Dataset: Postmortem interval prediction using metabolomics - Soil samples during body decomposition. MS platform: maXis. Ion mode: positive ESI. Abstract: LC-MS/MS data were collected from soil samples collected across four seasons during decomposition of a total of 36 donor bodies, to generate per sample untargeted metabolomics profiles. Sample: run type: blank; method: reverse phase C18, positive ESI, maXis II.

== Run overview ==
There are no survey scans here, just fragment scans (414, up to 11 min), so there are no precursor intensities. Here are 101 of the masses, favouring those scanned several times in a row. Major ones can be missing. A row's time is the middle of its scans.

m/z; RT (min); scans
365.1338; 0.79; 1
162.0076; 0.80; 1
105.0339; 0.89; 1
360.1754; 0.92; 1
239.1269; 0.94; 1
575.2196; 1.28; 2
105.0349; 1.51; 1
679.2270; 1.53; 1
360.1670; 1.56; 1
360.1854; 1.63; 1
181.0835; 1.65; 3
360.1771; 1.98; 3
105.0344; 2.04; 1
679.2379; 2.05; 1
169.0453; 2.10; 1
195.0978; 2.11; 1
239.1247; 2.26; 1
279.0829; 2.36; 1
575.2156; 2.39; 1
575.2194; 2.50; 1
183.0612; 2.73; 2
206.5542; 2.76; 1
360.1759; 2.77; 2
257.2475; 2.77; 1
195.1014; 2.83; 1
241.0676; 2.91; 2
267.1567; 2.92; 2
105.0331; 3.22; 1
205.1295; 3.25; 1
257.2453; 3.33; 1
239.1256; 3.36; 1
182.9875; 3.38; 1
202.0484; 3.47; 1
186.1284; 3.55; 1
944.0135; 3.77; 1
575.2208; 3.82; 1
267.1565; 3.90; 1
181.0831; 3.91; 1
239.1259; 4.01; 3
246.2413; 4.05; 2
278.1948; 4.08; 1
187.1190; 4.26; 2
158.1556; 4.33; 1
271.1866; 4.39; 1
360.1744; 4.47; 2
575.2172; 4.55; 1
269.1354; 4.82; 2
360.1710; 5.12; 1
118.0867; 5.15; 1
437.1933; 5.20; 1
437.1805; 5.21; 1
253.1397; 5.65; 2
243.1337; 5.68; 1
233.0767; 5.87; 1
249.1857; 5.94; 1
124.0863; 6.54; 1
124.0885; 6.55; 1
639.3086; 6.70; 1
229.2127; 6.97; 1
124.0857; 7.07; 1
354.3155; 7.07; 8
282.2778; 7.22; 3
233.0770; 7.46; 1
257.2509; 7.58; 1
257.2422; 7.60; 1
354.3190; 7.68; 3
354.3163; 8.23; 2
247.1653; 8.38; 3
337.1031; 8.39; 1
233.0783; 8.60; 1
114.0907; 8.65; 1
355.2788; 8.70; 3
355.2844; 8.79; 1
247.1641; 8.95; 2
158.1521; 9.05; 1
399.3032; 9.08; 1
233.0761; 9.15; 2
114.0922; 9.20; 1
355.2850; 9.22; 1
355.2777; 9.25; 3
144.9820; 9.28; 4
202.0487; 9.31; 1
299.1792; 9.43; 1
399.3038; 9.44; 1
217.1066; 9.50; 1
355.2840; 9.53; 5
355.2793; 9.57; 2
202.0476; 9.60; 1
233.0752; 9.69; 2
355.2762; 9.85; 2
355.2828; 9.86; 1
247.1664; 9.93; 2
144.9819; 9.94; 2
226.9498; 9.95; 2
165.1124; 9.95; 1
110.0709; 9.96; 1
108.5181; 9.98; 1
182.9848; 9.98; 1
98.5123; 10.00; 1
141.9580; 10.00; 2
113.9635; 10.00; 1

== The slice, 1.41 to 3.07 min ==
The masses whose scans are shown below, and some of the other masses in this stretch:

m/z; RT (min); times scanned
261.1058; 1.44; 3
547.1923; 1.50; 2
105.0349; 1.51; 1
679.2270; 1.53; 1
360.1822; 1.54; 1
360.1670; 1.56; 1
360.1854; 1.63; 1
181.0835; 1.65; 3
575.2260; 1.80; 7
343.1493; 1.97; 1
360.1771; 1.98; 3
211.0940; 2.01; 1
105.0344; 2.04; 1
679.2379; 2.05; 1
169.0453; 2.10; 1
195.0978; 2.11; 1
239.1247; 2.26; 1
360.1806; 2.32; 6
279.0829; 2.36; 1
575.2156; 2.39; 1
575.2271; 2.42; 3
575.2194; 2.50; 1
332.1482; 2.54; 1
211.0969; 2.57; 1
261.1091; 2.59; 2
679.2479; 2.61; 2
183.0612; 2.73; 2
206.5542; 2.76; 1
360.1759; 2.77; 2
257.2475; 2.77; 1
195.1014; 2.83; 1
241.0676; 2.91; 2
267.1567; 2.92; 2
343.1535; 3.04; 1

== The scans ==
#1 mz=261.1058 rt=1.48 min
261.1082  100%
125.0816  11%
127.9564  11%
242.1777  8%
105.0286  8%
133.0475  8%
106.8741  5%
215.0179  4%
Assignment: Ion formula C13H18NaO4+; adduct and structure open. Another ion of the same compound would help confirm this.

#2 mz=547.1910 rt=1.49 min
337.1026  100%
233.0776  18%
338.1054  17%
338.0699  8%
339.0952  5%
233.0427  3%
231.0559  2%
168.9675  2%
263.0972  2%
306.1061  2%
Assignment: Candidate ion formulas, none certain: C26H31N2O11+, score 0.16.

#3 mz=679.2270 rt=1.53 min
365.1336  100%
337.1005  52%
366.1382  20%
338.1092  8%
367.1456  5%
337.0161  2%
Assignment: Candidate ion formulas, none certain: C26H39N4O17+, score 0.17.

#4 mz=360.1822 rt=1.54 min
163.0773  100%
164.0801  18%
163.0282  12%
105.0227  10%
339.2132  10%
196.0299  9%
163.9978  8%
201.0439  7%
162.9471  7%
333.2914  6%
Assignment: Ion formula C20H26NO5+; adduct and structure open. This scan alone may not settle the call. Some main peaks are unassigned, so the spectrum may be mixed.

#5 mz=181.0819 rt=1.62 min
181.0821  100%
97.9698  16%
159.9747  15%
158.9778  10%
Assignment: Tentative composition C8H14NaO3+. Another ion of the same compound would help confirm this.

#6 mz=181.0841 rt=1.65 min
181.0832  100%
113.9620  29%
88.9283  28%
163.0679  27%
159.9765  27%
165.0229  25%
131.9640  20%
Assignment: Tentative composition C8H14NaO3+. Another ion of the same compound would help confirm this. Some main peaks are unassigned, so the spectrum may be mixed.

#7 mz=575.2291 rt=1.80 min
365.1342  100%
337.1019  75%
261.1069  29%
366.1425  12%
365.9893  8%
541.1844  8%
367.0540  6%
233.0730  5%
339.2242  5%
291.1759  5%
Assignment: Tentative composition C31H36NaO9+. This scan alone may not settle the call.
Annotated peaks: 261.1069 C13H18NaO4+; 291.1759 C21H23O+; 337.1019 C18H18NaO5+

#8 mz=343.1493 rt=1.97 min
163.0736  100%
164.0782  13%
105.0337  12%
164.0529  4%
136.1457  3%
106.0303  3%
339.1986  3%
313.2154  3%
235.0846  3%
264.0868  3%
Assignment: Likely Di(propylene glycol) dibenzoate, CC(COCC(C)OC(=O)c1ccccc1)OC(=O)c1ccccc1 or a close isomer (C20H22O5, [M+H]+). Likely class: Benzene and substituted derivatives. This scan alone may not settle the call.
Structure candidates for C20H22O5 [M+H]+, most likely first: Di(propylene glycol) dibenzoate, CC(COCC(C)OC(=O)c1ccccc1)OC(=O)c1ccccc1, p=35%; 2-(2-benzoyloxypropoxy)propyl benzoate, CC(COC(=O)c1ccccc1)OCC(C)OC(=O)c1ccccc1, p=8%; 3-(3-benzoyloxypropoxy)propyl benzoate, O=C(OCCCOCCCOC(=O)c1ccccc1)c1ccccc1, p=7%; 2-(1-benzoyloxypropan-2-yloxy)propyl benzoate, CC(COC(=O)c1ccccc1)OC(C)COC(=O)c1ccccc1, p=6%; other, p=44%
Annotated peaks: 105.0337 C7H5O+; 163.0736 C10H11O2+

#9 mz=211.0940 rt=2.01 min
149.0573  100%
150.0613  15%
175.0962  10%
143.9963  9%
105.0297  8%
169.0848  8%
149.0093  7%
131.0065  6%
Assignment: Tentative composition C11H15O4+. This scan alone may not settle the call. Some main peaks are unassigned, so the spectrum may be mixed.

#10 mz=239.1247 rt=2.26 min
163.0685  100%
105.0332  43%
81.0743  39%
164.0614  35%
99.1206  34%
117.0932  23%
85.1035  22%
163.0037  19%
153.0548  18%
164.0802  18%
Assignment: Tentative composition C13H19O4+. This scan alone may not settle the call. Some main peaks are unassigned, so the spectrum may be mixed.

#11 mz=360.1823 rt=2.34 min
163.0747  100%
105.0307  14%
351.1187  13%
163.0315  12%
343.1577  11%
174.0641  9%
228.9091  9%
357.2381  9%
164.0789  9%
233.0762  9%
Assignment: Tentative composition C20H26NO5+. This scan alone may not settle the call.
Annotated peaks: 163.0747 C10H11O2+; 343.1577 C20H23O5+ loss of NH3

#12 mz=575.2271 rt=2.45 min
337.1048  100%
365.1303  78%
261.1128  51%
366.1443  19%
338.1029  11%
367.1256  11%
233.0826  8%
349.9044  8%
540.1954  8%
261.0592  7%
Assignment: Likely formula C31H36O9 ([M+Na]+, ion C31H36NaO9+).
Annotated peaks: 233.0826 C13H13O4+; 261.1128 C15H17O4+

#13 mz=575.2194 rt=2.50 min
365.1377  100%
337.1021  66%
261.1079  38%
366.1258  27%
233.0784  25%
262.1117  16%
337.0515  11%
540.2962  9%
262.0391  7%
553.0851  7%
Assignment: Likely formula C31H36O9 ([M+Na]+, ion C31H36NaO9+).
Annotated peaks: 261.1079 C13H18NaO4+; 337.1021 C18H18NaO5+

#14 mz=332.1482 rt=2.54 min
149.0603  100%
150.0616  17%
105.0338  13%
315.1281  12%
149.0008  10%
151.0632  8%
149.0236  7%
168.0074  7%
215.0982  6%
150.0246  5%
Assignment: Ion formula C18H22NO5+; adduct and structure open. This scan alone may not settle the call.
Annotated peaks: 105.0338 C7H5O+; 149.0236 C8H5O3+; 149.0603 C9H9O2+

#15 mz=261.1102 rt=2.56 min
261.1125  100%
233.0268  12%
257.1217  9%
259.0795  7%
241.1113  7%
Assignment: Ion formula C13H18NaO4+; adduct and structure open. Another ion of the same compound would help confirm this.

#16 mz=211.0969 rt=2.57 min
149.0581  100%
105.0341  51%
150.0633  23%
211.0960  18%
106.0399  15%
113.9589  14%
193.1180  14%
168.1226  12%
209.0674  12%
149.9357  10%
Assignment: Likely 2-(2-Hydroxyethoxy)ethyl benzoate, O=C(OCCOCCO)c1ccccc1 (C11H14O4, [M+H]+). Likely class: Benzene and substituted derivatives. This scan alone may not settle the call.
Structure candidates for C11H14O4 [M+H]+, most likely first: 2-(2-Hydroxyethoxy)ethyl benzoate, O=C(OCCOCCO)c1ccccc1, p=74%; other, p=26%
Annotated peaks: 105.0341 C7H5O+ benzoyl; 149.0581 C9H9O2+ (*CCOC(=O)c1ccccc1); 211.0960 C11H15O4+ (precursor)

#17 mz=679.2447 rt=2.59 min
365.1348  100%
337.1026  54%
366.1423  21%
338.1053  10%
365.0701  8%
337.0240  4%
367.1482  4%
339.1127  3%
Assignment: Candidate ion formulas, none certain: C29H43O18+, score 0.24.

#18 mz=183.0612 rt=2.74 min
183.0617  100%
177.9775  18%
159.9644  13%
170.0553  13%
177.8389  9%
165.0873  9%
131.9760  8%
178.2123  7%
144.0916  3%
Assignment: Likely inorganic or metal-containing ion. This scan alone may not settle the call.

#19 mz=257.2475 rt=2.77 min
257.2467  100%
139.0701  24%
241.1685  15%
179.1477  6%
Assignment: Tentative composition C16H33O2+.

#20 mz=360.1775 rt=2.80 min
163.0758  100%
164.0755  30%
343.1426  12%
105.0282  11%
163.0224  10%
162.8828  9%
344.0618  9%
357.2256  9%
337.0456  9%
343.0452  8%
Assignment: Tentative composition C20H26NO5+. This scan alone may not settle the call.
Annotated peaks: 163.0758 C10H11O2+

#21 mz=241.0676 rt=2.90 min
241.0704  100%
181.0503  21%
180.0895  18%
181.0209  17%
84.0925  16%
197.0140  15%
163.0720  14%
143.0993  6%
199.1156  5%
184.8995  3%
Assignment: Tentative composition C9H14NaO6+. This scan alone may not settle the call.

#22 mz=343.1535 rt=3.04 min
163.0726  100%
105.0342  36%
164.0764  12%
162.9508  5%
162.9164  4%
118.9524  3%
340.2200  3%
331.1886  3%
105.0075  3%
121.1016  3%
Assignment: Ion formula C20H23O5+; adduct and structure open. This scan alone may not settle the call. Some main peaks are unassigned, so the spectrum may be mixed.

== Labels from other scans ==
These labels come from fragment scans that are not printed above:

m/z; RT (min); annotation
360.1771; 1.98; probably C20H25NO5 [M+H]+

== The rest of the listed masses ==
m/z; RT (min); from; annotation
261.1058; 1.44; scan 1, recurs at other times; probably C13H18NaO4+ (perhaps background, or a peak's tail)
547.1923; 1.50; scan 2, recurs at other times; unknown (perhaps background, or a peak's tail)
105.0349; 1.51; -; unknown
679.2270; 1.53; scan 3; unknown
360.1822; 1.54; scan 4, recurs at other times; probably C20H26NO5+ (the spectrum may be mixed) (perhaps background, or a peak's tail)
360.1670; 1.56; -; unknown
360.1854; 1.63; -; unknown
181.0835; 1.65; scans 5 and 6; tentatively C8H14NaO3+
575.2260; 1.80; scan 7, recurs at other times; tentatively C31H36NaO9+ (perhaps background, or a peak's tail)
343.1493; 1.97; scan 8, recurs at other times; likely Di(propylene glycol) dibenzoate or an isomer, C20H22O5 [M+H]+, usually a lab contaminant (perhaps background, or a peak's tail)
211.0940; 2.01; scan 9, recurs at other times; tentatively C11H15O4+ (the spectrum may be mixed) (perhaps background, or a peak's tail)
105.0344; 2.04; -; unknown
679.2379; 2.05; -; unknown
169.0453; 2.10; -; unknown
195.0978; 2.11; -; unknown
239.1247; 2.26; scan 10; tentatively C13H19O4+ (the spectrum may be mixed)
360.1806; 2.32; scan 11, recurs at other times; tentatively C20H26NO5+ (perhaps background, or a peak's tail)
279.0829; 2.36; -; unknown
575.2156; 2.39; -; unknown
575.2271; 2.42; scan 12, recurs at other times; probably C31H36O9 [M+Na]+ (perhaps background, or a peak's tail)
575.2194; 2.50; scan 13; probably C31H36O9 [M+Na]+
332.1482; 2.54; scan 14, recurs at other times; probably C18H22NO5+ (perhaps background, or a peak's tail)
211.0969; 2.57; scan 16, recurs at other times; likely 2-(2-Hydroxyethoxy)ethyl benzoate, C11H14O4 [M+H]+, usually a lab contaminant (perhaps background, or a peak's tail)
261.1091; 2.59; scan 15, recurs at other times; probably C13H18NaO4+ (perhaps background, or a peak's tail)
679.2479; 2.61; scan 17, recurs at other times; unknown (perhaps background, or a peak's tail)
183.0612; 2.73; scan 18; probably an inorganic or metal-containing ion
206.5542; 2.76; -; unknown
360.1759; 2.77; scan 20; tentatively C20H26NO5+
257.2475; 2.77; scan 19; tentatively C16H33O2+
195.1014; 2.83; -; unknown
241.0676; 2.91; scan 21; tentatively C9H14NaO6+
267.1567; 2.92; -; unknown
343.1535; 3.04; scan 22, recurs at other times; probably C20H23O5+ (the spectrum may be mixed) (perhaps background, or a peak's tail)